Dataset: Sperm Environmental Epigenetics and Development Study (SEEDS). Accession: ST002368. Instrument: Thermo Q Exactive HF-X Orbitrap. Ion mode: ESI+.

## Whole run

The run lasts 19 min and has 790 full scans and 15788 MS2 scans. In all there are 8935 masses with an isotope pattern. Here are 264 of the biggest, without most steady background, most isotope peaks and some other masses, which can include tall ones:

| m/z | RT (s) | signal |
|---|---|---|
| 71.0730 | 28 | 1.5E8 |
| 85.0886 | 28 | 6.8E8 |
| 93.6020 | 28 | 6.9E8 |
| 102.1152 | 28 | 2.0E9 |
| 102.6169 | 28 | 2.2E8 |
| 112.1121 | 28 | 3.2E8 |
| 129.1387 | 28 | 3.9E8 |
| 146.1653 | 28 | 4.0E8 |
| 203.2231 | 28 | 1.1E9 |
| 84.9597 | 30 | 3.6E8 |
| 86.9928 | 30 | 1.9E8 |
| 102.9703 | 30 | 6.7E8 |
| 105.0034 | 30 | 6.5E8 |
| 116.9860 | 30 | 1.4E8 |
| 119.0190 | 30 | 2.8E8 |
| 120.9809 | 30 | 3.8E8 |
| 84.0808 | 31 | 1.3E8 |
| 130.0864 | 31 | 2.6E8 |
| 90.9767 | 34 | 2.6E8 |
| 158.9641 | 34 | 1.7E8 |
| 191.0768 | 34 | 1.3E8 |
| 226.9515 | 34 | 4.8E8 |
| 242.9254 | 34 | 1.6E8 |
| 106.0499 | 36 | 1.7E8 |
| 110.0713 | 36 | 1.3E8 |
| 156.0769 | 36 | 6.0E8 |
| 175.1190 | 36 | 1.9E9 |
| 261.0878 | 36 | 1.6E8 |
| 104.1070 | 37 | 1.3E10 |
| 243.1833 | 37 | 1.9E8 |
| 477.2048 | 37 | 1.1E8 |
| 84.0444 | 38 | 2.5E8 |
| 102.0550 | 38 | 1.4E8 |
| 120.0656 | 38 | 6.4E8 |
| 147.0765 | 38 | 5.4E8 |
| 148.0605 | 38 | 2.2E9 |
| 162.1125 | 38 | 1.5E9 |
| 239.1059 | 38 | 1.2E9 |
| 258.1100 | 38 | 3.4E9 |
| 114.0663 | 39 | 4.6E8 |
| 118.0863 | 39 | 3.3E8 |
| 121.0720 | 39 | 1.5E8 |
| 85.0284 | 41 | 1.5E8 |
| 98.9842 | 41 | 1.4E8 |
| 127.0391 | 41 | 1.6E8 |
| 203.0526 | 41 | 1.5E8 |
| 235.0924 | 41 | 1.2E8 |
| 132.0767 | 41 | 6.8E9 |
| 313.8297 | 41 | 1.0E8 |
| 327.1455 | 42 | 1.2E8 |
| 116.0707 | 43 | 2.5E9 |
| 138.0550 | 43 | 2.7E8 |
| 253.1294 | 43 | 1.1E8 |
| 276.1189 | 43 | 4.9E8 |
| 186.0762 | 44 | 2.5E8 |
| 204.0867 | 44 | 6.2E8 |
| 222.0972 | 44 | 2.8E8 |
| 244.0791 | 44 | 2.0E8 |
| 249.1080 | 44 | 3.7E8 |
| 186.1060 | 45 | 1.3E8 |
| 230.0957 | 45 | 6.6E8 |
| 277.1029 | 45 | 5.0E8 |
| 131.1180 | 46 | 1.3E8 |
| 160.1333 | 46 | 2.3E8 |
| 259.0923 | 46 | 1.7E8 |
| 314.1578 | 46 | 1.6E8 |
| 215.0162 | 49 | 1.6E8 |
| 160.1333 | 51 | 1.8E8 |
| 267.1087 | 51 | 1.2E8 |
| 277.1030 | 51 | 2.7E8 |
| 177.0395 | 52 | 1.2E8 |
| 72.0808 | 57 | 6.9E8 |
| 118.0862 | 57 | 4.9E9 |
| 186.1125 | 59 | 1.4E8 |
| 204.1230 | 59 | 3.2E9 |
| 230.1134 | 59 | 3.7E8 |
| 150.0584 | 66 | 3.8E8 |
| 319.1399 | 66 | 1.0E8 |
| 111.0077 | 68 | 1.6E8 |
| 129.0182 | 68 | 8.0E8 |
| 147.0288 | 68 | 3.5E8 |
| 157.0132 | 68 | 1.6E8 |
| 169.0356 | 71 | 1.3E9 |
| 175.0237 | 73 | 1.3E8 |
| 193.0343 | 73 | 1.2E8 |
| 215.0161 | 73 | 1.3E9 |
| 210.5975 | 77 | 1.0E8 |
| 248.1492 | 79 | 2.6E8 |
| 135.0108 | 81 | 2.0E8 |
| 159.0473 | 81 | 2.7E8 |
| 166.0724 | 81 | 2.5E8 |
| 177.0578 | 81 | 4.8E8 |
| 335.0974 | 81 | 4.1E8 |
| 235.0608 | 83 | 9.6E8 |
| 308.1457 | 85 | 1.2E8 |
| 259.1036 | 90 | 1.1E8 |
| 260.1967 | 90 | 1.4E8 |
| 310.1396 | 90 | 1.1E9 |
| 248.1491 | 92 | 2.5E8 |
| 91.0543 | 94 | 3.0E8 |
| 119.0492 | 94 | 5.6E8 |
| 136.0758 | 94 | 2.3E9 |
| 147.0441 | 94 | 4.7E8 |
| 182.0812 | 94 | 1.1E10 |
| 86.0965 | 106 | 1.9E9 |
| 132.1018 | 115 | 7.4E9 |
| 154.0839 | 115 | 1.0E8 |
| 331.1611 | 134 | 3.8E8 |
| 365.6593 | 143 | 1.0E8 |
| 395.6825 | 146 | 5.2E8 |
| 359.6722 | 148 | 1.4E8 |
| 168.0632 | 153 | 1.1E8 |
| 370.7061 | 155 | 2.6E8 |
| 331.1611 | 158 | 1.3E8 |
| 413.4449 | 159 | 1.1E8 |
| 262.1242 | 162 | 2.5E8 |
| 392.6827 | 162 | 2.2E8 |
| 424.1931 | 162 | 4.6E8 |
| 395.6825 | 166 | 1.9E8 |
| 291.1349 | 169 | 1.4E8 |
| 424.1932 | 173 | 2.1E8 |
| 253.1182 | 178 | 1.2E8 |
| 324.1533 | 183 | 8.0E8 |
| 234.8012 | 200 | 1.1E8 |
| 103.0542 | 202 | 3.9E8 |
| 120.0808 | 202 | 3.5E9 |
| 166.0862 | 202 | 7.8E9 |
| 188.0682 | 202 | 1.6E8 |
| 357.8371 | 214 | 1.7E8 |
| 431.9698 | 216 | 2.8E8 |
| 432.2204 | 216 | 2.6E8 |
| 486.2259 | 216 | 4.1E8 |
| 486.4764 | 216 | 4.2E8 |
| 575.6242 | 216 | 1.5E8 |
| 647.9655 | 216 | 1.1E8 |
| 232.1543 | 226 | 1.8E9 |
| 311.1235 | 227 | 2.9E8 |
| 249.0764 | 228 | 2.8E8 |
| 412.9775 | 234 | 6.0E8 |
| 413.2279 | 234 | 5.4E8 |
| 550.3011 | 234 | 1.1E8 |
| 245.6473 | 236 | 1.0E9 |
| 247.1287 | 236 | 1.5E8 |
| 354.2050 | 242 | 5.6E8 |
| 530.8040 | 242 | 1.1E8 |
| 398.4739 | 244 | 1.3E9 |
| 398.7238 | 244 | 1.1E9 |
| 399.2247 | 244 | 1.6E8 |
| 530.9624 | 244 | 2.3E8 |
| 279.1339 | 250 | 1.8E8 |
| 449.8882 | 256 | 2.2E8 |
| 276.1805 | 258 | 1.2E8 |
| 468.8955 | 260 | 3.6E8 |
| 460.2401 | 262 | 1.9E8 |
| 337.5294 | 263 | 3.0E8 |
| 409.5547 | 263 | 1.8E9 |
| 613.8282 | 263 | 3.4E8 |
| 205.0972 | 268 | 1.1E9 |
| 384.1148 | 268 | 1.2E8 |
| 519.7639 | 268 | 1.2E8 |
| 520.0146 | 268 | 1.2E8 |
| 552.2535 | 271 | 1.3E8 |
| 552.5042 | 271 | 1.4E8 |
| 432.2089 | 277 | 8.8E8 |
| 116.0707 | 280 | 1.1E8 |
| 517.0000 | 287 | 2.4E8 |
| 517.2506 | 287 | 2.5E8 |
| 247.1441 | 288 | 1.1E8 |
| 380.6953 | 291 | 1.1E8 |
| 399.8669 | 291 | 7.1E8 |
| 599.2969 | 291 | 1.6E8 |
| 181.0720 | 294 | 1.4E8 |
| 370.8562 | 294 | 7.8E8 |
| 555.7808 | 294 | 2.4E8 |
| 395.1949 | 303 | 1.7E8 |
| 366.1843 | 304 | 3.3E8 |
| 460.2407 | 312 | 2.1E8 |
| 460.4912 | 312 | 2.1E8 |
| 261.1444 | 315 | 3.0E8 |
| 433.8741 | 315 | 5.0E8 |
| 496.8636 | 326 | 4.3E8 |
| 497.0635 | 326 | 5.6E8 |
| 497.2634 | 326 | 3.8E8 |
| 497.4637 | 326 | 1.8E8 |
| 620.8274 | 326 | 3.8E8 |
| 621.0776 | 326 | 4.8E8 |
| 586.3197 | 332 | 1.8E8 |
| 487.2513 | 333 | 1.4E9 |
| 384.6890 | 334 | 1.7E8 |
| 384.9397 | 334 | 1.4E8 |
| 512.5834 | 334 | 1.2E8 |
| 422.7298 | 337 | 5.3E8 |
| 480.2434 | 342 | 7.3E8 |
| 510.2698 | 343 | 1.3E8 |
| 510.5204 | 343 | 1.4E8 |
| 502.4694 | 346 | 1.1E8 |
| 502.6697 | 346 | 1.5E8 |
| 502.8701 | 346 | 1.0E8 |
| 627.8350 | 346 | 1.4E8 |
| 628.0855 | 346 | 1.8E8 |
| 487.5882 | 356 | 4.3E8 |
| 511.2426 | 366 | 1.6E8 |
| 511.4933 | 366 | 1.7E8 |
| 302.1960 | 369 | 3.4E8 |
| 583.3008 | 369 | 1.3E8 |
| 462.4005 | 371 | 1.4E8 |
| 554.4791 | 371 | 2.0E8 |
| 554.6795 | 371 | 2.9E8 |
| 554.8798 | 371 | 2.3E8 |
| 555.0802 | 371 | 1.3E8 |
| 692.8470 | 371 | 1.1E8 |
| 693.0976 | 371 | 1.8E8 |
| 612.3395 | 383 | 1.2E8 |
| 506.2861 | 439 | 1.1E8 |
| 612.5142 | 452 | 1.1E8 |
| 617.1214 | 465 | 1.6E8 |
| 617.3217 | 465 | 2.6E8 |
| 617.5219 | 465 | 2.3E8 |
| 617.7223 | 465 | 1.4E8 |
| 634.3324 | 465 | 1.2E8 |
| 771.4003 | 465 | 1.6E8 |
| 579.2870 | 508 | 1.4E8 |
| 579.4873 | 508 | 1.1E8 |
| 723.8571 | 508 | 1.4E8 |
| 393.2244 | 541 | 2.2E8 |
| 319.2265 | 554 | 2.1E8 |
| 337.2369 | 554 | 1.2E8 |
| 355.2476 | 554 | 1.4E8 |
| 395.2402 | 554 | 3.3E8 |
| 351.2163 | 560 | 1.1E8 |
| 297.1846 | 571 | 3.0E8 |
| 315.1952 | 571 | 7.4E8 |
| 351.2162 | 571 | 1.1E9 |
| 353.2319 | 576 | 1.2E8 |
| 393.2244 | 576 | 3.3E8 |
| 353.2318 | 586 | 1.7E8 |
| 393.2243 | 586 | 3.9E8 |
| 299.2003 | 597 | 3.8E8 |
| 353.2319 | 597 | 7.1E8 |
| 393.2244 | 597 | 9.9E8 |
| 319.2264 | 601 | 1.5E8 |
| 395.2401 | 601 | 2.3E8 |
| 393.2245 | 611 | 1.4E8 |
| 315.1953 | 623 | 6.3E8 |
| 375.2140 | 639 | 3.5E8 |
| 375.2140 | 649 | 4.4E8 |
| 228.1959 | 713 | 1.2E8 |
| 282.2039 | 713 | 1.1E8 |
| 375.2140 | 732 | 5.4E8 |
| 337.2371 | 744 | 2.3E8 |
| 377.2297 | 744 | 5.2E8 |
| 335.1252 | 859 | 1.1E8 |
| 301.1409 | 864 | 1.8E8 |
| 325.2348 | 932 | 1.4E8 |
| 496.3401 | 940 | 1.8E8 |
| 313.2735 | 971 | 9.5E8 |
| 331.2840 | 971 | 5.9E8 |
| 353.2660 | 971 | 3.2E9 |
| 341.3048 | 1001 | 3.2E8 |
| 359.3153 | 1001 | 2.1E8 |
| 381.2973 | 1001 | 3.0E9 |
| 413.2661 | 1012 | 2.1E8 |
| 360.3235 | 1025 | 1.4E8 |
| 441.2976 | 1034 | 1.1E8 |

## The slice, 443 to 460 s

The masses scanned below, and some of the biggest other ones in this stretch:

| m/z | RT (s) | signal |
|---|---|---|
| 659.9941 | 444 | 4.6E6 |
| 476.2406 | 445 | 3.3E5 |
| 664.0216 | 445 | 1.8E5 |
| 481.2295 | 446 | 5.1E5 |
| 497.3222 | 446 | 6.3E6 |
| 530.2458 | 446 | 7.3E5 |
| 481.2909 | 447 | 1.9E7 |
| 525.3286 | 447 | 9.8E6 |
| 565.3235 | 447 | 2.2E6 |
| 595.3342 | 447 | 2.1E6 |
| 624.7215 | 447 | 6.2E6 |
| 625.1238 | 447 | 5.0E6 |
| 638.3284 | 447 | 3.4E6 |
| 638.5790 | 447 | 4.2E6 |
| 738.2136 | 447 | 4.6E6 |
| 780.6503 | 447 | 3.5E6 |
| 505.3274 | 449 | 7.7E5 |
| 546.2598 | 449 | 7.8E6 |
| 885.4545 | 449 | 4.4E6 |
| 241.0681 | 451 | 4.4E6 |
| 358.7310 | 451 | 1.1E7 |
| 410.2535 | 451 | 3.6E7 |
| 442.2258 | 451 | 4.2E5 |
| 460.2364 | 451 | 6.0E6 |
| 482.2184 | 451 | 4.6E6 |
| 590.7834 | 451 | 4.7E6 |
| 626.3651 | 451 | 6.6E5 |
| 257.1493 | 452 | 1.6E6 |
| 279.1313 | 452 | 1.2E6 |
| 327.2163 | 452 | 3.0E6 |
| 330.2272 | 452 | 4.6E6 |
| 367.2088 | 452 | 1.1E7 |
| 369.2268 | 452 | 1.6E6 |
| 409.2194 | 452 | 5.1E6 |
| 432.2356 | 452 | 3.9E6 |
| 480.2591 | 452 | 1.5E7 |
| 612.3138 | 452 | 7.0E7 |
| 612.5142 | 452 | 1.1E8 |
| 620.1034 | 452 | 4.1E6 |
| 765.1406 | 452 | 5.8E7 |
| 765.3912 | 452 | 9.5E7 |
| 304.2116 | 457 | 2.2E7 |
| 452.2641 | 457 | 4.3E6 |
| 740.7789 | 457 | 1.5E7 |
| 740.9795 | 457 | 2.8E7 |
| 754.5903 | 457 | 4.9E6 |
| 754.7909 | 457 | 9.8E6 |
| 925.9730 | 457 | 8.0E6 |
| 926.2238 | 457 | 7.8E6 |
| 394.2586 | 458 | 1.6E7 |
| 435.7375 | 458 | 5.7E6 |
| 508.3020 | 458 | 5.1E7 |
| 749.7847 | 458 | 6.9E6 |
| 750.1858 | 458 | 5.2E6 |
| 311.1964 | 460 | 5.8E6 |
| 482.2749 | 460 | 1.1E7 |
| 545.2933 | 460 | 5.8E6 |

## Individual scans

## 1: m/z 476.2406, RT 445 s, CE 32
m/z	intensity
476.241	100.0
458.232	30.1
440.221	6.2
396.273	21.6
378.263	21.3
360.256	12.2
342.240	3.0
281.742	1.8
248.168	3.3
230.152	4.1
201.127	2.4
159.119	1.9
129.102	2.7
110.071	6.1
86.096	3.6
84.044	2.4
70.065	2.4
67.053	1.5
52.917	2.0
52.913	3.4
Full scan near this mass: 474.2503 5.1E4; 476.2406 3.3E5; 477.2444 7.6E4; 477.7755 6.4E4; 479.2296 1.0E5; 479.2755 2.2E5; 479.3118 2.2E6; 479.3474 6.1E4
Best ion formula, uncertain: C24H39KNO6+. Another ion of the same compound would help confirm this. Confidence 0.69.
Fragment ions: 476.241 C24H39KNO6+ (precursor); 458.232 C24H37KNO5+; 440.221 C24H35KNO4+; 378.263 C22H36NO4+; 201.127 C14H17O+; 86.096 C5H12N+; 84.044 C4H6NO+; 70.065 C4H8N+

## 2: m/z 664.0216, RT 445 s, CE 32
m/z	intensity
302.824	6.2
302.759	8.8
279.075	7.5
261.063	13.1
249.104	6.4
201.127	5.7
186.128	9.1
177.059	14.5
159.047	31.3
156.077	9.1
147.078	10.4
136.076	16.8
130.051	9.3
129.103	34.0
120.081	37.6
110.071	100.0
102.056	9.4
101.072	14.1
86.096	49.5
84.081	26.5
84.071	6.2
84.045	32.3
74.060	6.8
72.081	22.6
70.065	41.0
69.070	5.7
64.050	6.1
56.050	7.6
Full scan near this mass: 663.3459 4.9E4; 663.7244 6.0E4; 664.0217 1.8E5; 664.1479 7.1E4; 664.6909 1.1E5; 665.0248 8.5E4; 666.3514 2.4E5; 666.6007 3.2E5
By mass alone: 129.103 C6H13N2O+, 120.081 C8H10N+, 110.071 C5H8N3+, 86.096 C5H12N+, 84.081 C5H10N+, 84.045 C4H6NO+, 74.060 C3H8NO+, 72.081 C4H10N+, 70.065 C4H8N+, 69.070 C5H9+, 56.050 C3H6N+. Commonly read as 120.081 (phenylalanine immonium), 110.071 (histidine immonium), 86.096 (leucine or isoleucine immonium), though other structures fit. No formula scored well. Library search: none. The spectrum may be mixed.

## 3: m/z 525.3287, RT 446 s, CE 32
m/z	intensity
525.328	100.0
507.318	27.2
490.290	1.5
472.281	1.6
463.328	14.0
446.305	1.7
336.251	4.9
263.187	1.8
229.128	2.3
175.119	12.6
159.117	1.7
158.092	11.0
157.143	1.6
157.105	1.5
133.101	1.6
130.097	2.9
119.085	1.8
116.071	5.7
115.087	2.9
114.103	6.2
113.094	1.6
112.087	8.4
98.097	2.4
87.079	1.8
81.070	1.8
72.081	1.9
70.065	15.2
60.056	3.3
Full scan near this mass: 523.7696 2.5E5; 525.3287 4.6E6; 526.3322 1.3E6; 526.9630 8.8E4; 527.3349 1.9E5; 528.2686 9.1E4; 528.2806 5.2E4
Ion C26H45N4O7+, likely [M+H]+ of C26H44N4O7; structure open. Confidence 0.95.
Fragment ions: 525.328 C26H45N4O7+ (precursor); 507.318 C26H43N4O6+; 472.281 C26H38N3O5+; 463.328 C25H43N4O4+; 263.187 C14H23N4O+; 175.119 C6H15N4O2+; 159.117 C12H15+; 158.092 C6H12N3O2+; 133.101 C10H13+; 130.097 C5H12N3O+; 119.085 C9H11+; 116.071 C5H10NO2+; 115.087 C5H11N2O+; 114.103 C5H12N3+; 112.087 C5H10N3+; 98.097 C6H12N+; 81.070 C6H9+; 72.081 C4H10N+; 70.065 C4H8N+

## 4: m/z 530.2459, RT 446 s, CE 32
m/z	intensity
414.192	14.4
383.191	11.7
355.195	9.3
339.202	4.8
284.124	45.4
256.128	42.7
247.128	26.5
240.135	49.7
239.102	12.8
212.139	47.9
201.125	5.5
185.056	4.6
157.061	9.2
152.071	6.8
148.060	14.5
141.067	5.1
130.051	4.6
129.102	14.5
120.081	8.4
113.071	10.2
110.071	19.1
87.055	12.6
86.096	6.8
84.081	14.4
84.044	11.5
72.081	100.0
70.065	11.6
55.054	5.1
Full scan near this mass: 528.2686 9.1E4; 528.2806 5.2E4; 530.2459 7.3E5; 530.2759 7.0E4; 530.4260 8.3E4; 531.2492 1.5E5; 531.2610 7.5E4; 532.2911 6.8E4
Ion C22H36N5O10+, likely [M+H]+ of C22H35N5O10; structure open. The call may need more than this one scan. Confidence 0.70.
Fragment ions: 383.191 C16H31O10+; 284.124 C12H18N3O5+; 256.128 C11H18N3O4+; 240.135 C11H18N3O3+; 239.102 C11H15N2O4+; 212.139 C10H18N3O2+; 185.056 C7H9N2O4+; 157.061 C6H9N2O3+; 152.071 C8H10NO2+; 141.067 C6H9N2O2+; 129.102 C6H13N2O+; 120.081 C8H10N+; 113.071 C5H9N2O+; 110.071 C5H8N3+; 87.055 C3H7N2O+; 86.096 C5H12N+; 84.081 C5H10N+; 84.044 C4H6NO+; 72.081 C4H10N+; 70.065 C4H8N+; 55.054 C4H7+

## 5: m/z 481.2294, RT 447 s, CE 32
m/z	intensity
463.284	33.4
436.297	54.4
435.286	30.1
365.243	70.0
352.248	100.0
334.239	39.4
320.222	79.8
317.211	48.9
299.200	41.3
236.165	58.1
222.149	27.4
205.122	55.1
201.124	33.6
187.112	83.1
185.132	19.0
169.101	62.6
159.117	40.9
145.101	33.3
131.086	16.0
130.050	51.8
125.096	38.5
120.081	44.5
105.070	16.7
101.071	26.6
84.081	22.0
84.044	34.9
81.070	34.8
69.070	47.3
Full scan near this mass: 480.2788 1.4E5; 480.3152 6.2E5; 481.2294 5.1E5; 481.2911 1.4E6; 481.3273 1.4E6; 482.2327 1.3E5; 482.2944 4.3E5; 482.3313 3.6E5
Ion C22H33N4O8+, likely [M+H]+ of C22H32N4O8; structure open. Confidence 0.98. Class: Polypeptides. The spectrum may be mixed.
Fragment ions: 365.243 C20H33N2O4+; 334.239 C20H32NO3+; 320.222 C19H30NO3+; 317.211 C20H29O3+; 299.200 C20H27O2+; 236.165 C14H22NO2+; 222.149 C13H20NO2+; 205.122 C13H17O2+; 201.124 C9H17N2O3+; 187.112 C13H15O+; 185.132 C14H17+; 169.101 C13H13+; 159.117 C12H15+; 145.101 C11H13+; 131.086 C10H11+; 130.050 C5H8NO3+; 125.096 C8H13O+; 120.081 C8H10N+; 105.070 C8H9+; 101.071 C4H9N2O+; 84.081 C5H10N+; 84.044 C4H6NO+; 81.070 C6H9+; 69.070 C5H9+

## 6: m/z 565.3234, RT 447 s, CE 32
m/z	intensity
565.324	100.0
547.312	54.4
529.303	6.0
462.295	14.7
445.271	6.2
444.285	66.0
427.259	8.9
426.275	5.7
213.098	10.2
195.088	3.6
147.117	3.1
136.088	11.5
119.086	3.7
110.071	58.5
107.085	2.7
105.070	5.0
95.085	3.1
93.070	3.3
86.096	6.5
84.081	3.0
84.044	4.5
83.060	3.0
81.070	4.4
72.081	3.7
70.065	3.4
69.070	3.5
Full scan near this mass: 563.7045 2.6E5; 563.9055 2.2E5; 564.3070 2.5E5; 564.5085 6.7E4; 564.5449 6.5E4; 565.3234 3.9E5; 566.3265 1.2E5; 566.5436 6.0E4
Best ion formula, uncertain: C28H45N4O8+. Confidence 0.63.
Fragment ions: 565.324 C28H45N4O8+ (precursor); 547.312 C28H43N4O7+; 529.303 C28H41N4O6+; 462.295 C25H40N3O5+; 445.271 C25H37N2O5+; 444.285 C25H38N3O4+; 427.259 C25H35N2O4+; 426.275 C25H36N3O3+; 213.098 C8H13N4O3+; 195.088 C8H11N4O2+; 147.117 C11H15+; 136.088 C9H12O+•; 119.086 C9H11+; 110.071 C5H8N3+; 107.085 C8H11+; 105.070 C8H9+; 95.085 C7H11+; 93.070 C7H9+; 86.096 C5H12N+; 84.081 C5H10N+; 84.044 C4H6NO+; 83.060 C4H7N2+; 81.070 C6H9+; 72.081 C4H10N+; 70.065 C4H8N+; 69.070 C5H9+

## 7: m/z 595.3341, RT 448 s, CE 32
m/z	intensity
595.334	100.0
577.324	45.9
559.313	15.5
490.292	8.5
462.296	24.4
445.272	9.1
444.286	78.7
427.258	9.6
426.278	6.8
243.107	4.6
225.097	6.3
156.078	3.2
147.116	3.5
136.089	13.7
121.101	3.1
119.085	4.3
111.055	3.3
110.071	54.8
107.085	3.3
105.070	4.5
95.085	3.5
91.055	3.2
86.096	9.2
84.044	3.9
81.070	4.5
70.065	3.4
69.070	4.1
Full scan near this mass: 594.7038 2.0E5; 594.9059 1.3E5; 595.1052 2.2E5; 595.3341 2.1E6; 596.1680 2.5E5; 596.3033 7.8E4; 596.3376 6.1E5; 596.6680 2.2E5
Precursor loses H2O to 577.324, 2 H2O to 559.313. Candidate ion formulas, none certain: C29H47N4O9+, score 0.77. The first would be C29H46N4O9 as [M+H]+. Assuming C29H47N4O9+: fragment formulas: 577.324 C29H45N4O8+, 559.313 C29H43N4O7+, 490.292 C26H40N3O6+, 462.296 C25H40N3O5+, 444.286 C25H38N3O4+, 427.258 C25H35N2O4+, 243.107 C8H19O8+, 225.097 C8H17O7+, 156.078 C6H10N3O2+, 147.116 C11H15+, 121.101 C9H13+, 119.085 C9H11+, 111.055 C5H7N2O+, 110.071 C5H8N3+, 107.085 C8H11+, 105.070 C8H9+, 95.085 C7H11+, 91.055 C7H7+, 86.096 C5H12N+, 84.044 C4H6NO+, 81.070 C6H9+, 70.065 C4H8N+, 69.070 C5H9+. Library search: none.

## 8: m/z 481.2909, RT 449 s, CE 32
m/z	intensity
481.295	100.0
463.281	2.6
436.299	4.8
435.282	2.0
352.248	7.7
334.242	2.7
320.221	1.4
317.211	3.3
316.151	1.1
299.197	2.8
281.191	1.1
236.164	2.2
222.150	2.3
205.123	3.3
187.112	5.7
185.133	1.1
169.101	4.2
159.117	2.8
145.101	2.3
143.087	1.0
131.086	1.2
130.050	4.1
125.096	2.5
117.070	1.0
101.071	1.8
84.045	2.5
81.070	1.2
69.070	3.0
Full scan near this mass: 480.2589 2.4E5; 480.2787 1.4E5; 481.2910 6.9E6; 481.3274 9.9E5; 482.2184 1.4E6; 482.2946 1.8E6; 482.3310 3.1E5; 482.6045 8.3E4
Precursor loses H2O to 463.281, C5H7NO3 to 352.248. By mass alone: 169.101 C13H13+, 159.117 C12H15+, 145.101 C11H13+, 131.086 C10H11+, 130.050 C5H8NO3+, 125.096 C8H13O+, 117.070 C9H9+, 101.071 C4H9N2O+, 84.045 C4H6NO+, 81.070 C6H9+, 69.070 C5H9+. Commonly read as 84.045 (glutamate or glutamine fragment), though other structures fit. No formula scored well. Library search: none.

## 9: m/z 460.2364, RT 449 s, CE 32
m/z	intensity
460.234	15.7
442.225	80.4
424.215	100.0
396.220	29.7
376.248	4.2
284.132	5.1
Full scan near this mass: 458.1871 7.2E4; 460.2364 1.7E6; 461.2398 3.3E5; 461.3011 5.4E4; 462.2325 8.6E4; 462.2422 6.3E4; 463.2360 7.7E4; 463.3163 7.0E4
Precursor loses H2O to 442.225, 2 H2O to 424.215, CH2O2 + H2O to 396.220. Candidate ion formulas, none certain: C22H38NO7S+, score 0.71. The first would be C22H37NO7S as [M+H]+. Assuming C22H38NO7S+: assigned ions: 442.225 C22H36NO6S+, 424.215 C22H34NO5S+, 396.220 C21H34NO4S+, 376.248 C22H34NO4+, 284.132 C14H22NO3S+. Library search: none.

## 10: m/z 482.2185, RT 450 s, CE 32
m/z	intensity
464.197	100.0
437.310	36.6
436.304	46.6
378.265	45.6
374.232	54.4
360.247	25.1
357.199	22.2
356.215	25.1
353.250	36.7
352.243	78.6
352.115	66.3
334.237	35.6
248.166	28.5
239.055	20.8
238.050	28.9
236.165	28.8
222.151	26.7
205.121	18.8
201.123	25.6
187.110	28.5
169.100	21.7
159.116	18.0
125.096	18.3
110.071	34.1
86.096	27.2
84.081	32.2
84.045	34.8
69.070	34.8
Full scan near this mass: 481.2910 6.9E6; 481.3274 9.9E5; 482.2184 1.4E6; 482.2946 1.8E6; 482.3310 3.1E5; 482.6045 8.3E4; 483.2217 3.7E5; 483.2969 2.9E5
By mass alone: 125.096 C8H13O+, 110.071 C5H8N3+, 86.096 C5H12N+, 84.081 C5H10N+, 84.045 C4H6NO+, 69.070 C5H9+. Commonly read as 110.071 (histidine immonium), 86.096 (leucine or isoleucine immonium), 84.081 (lysine or pipecolate immonium), though other structures fit. No formula scored well. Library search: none. The spectrum may be mixed.

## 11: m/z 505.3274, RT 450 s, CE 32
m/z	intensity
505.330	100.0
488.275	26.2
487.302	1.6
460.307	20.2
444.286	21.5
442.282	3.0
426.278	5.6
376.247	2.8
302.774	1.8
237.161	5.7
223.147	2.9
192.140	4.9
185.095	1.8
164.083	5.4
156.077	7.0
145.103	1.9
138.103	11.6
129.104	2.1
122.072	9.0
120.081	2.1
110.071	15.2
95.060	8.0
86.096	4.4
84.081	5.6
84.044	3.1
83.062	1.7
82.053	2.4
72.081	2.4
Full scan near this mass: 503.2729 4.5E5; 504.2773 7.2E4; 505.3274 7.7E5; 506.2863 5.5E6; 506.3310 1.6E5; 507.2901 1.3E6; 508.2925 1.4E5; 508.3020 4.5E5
Precursor loses CH3NO to 460.307. By mass alone: 156.077 C6H10N3O2+, 138.103 C7H12N3+, 110.071 C5H8N3+, 95.060 C5H7N2+, 86.096 C5H12N+, 84.081 C5H10N+, 84.044 C4H6NO+, 72.081 C4H10N+. Commonly read as 110.071 (histidine immonium), 86.096 (leucine or isoleucine immonium), 84.081 (lysine or pipecolate immonium), though other structures fit. No formula scored well. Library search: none.

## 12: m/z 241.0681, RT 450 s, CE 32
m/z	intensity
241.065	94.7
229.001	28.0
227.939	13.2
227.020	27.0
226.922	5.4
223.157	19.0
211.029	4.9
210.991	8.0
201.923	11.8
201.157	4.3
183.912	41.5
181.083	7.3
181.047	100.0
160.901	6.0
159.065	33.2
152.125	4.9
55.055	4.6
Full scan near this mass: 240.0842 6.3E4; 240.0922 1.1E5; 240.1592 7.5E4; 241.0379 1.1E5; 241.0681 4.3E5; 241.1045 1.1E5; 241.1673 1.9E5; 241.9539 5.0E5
Precursor loses C2H4O2 to 181.047. By mass alone: 159.065 C7H11O4+. No formula scored well. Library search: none. The spectrum may be mixed.

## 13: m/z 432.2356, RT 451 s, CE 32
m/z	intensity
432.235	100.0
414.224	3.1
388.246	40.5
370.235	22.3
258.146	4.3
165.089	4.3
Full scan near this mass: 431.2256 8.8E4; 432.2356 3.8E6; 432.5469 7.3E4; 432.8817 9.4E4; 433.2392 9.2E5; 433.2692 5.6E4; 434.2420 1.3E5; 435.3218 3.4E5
Ion C22H35NNaO6+, likely [M+Na]+ of C22H35NO6; structure open. Confidence 0.97.
Fragment ions: 432.235 C22H35NNaO6+ (precursor); 414.224 C22H33NNaO5+; 388.246 C21H35NNaO4+; 370.235 C21H33NNaO3+; 258.146 C14H21NNaO2+; 165.089 C8H14NaO2+

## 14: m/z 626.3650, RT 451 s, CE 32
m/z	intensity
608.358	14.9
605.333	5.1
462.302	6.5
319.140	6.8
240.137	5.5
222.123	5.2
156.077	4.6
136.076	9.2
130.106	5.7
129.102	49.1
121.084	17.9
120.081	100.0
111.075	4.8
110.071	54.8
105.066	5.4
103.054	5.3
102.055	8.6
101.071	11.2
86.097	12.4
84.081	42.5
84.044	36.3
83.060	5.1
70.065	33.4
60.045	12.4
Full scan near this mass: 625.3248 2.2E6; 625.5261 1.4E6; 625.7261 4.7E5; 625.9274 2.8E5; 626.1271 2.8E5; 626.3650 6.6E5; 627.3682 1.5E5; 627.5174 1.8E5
By mass alone: 136.076 C8H10NO+, 129.102 C6H13N2O+, 120.081 C8H10N+, 110.071 C5H8N3+, 105.066 C3H9N2O2+, 103.054 C8H7+, 102.055 C4H8NO2+, 101.071 C4H9N2O+, 86.097 C5H12N+, 84.081 C5H10N+, 84.044 C4H6NO+, 83.060 C4H7N2+, 70.065 C4H8N+, 60.045 C2H6NO+. Commonly read as 120.081 (phenylalanine immonium), 110.071 (histidine immonium), 84.081 (lysine or pipecolate immonium), though other structures fit. No formula scored well. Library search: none. The spectrum may be mixed.

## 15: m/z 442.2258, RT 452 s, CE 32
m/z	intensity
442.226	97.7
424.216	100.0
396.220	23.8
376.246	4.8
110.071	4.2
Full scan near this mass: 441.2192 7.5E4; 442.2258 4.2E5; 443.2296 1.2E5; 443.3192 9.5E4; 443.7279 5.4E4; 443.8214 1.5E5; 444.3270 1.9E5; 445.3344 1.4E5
Precursor loses H2O to 424.216, CH2O2 to 396.220. No formula scored well. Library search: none.

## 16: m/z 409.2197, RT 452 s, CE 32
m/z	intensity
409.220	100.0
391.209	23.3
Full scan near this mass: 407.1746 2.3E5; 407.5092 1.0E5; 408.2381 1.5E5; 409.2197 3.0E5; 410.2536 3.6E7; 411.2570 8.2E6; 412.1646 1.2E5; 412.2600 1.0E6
Ion C20H34NaO7+, likely [M+Na]+ of C20H34O7; structure open. This scan alone may not settle the call. Confidence 0.89.
Ranked candidates for C20H34O7 [M+Na]+: Rhodojaponin VI, CC1(O)CC23CC(O)C4(O)C(C(O)C(O)C4(C)C)C(C)(O)C2CCC1C3O (10%); CC(O)CCCC(O)C=CC1C(O)CC(O)C1CC(=O)CCCCC(=O)O (9%); Kalmitoxin I, CC1(O)CC23C(O)C1CCC2C(C)(O)C1CC(O)C(C)(C)C1(O)C(O)C3O (4%); none of these (77%)
Fragment ions: 409.220 C20H34NaO7+ (precursor); 391.209 C20H32NaO6+

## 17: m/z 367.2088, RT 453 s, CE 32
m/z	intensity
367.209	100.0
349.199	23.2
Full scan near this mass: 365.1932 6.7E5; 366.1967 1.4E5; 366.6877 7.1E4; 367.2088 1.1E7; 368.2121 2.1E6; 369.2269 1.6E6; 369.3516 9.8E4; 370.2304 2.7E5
Ion C18H32NaO6+, likely [M+Na]+ of C18H32O6; structure open. Confidence 0.96.
Fragment ions: 367.209 C18H32NaO6+ (precursor); 349.199 C18H30NaO5+

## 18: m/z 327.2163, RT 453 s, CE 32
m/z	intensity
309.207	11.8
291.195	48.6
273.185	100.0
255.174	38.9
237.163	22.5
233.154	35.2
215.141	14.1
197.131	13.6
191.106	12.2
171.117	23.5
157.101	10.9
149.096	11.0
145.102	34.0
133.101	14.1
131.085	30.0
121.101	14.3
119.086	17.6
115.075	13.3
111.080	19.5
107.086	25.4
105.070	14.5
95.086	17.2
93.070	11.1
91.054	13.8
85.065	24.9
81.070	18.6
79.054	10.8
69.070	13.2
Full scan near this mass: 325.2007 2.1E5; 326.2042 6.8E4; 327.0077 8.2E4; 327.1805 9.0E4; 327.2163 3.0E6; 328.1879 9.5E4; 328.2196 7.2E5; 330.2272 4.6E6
Ion C18H31O5+, likely [M+H]+ of C18H30O5; structure open. Confidence 0.92.
Fragment ions: 309.207 C18H29O4+; 291.195 C18H27O3+; 273.185 C18H25O2+; 255.174 C18H23O+; 233.154 C15H21O2+; 171.117 C13H15+; 157.101 C12H13+; 149.096 C10H13O+; 145.102 C11H13+; 133.101 C10H13+; 131.085 C10H11+; 121.101 C9H13+; 119.086 C9H11+; 115.075 C6H11O2+; 111.080 C7H11O+; 107.086 C8H11+; 105.070 C8H9+; 95.086 C7H11+; 93.070 C7H9+; 91.054 C7H7+; 85.065 C5H9O+; 81.070 C6H9+; 79.054 C6H7+; 69.070 C5H9+

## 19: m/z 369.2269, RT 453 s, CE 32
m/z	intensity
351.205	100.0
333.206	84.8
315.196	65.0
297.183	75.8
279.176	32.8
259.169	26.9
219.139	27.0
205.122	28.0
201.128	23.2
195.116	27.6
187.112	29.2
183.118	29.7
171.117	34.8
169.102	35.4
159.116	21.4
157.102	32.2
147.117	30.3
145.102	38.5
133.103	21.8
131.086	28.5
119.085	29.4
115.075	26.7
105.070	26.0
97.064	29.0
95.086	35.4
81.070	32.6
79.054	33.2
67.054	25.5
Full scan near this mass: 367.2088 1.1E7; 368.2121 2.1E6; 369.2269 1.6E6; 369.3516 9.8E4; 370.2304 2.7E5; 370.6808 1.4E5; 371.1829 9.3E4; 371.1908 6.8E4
Precursor loses 2 H2O to 333.206, 3 H2O to 315.196. By mass alone: 171.117 C13H15+, 157.102 C12H13+, 147.117 C11H15+, 131.086 C10H11+, 115.075 C6H11O2+, 105.070 C8H9+, 95.086 C7H11+, 81.070 C6H9+, 79.054 C6H7+, 67.054 C5H7+. No formula scored well. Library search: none.

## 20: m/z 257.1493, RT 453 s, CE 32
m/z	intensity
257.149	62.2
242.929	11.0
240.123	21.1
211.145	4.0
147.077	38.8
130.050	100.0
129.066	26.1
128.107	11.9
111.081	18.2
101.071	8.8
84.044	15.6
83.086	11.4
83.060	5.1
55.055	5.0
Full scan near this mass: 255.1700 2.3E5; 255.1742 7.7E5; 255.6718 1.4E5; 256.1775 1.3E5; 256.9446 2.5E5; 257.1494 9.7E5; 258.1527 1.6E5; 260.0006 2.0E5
Ion C12H21N2O4+, likely [M+H]+ of C12H20N2O4; structure open. Confidence 0.74.
Ranked candidates for C12H20N2O4 [M+H]+: N(2)-[(2E)-3-methylhex-2-enoyl]-glutamine, CCCC(C)=CC(=O)NC(CCC(N)=O)C(=O)O (17%); 5-amino-2-(hept-2-enoylamino)-5-oxopentanoic acid, CCCCC=CC(=O)NC(CCC(N)=O)C(=O)O (in silico) (6%); none of these (77%)
Fragment ions: 257.149 C12H21N2O4+ (precursor); 240.123 C12H18NO4+; 211.145 C11H19N2O2+; 147.077 C5H11N2O3+; 130.050 C5H8NO3+; 129.066 C5H9N2O2+; 128.107 C7H14NO+; 111.081 C7H11O+; 101.071 C4H9N2O+; 84.044 C4H6NO+; 83.086 C6H11+; 83.060 C4H7N2+; 55.055 C4H7+

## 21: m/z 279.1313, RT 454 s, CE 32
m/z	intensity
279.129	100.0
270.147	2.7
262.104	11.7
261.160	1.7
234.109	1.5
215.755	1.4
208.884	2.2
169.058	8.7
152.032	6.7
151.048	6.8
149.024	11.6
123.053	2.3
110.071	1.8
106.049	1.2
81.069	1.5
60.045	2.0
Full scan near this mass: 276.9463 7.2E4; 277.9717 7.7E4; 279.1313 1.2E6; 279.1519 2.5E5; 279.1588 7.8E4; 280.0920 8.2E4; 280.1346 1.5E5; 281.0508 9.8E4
Appears at about the same time as scan 20, and the two masses fit one molecule, C12H20N2O4, as [M+H]+ there and [M+Na]+ here. Without that clue: Precursor loses NH3 to 262.104. Candidate ion formulas, none certain: C12H20N2NaO4+, score 0.50. The first would be C12H20N2O4 as [M+Na]+. Assuming C12H20N2NaO4+: assigned ions: 262.104 C12H17NNaO4+, 169.058 C5H10N2NaO3+, 152.032 C5H7NNaO3+, 151.048 C5H8N2NaO2+, 149.024 C8H5O3+, 123.053 C4H8N2NaO+, 81.069 C6H9+, 60.045 C2H6NO+. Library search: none.

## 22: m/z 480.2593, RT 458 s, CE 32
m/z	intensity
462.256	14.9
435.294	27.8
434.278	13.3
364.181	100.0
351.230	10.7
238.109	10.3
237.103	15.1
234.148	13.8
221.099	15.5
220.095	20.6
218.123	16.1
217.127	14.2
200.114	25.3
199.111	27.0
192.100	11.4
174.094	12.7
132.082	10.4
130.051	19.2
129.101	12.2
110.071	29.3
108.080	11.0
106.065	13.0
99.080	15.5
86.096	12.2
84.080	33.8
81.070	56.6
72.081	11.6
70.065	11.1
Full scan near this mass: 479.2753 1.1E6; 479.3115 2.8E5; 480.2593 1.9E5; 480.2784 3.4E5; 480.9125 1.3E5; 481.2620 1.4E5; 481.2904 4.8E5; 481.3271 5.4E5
By mass alone: 110.071 C5H8N3+, 106.065 C7H8N+, 99.080 C6H11O+, 84.080 C5H10N+, 81.070 C6H9+, 72.081 C4H10N+, 70.065 C4H8N+. Commonly read as 110.071 (histidine immonium), 84.080 (lysine or pipecolate immonium), though other structures fit. No formula scored well. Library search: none. The spectrum may be mixed.

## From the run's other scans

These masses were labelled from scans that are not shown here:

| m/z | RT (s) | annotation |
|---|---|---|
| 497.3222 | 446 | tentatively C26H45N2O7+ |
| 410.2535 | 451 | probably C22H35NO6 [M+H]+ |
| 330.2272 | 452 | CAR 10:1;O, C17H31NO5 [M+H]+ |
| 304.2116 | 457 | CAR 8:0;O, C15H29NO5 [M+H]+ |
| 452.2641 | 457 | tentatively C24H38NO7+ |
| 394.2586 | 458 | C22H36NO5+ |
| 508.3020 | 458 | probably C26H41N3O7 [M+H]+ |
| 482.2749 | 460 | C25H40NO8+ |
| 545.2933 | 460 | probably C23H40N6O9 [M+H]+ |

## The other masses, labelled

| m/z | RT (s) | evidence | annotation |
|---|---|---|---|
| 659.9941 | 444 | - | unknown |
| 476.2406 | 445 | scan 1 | tentatively C24H39KNO6+ |
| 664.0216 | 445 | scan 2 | unknown |
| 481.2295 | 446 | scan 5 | probably C22H32N4O8 [M+H]+ (the spectrum may be mixed) |
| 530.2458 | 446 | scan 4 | probably C22H35N5O10 [M+H]+ |
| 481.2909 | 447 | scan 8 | unknown |
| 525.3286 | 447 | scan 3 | probably C26H44N4O7 [M+H]+ |
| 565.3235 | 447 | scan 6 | tentatively C28H45N4O8+ |
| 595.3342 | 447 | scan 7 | unknown |
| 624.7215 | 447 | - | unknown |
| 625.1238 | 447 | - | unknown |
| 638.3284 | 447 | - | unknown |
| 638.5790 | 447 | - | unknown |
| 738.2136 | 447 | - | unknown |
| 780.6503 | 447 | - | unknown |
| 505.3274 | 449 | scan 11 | unknown |
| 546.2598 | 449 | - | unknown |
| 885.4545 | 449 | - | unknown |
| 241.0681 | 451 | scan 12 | unknown |
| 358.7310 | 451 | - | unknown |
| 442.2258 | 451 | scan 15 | unknown |
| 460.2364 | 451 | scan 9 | unknown |
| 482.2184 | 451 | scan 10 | unknown |
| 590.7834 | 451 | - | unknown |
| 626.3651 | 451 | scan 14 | unknown |
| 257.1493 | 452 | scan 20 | probably C12H20N2O4 [M+H]+ |
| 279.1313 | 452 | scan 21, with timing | probably [M+Na]+ of the molecule that gives 257.1493 (C12H20N2O4) |
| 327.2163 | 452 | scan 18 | probably C18H30O5 [M+H]+ |
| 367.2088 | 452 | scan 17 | probably C18H32O6 [M+Na]+ |
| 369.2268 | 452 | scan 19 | unknown |
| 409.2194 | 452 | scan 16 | probably C20H34O7 [M+Na]+ |
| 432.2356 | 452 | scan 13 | probably C22H35NO6 [M+Na]+ |
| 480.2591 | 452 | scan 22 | unknown |
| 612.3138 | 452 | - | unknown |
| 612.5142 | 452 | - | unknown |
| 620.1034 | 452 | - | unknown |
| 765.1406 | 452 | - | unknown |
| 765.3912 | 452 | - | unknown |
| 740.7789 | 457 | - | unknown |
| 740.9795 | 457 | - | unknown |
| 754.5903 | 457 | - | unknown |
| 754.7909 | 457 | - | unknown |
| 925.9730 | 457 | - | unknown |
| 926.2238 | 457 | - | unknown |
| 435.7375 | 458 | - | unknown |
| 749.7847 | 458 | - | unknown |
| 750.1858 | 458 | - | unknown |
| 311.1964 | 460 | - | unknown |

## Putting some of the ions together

- At 452 s, 2 masses probably come from one molecule, C12H20N2O4: 257.1493 [M+H]+ and 279.1313 [M+Na]+.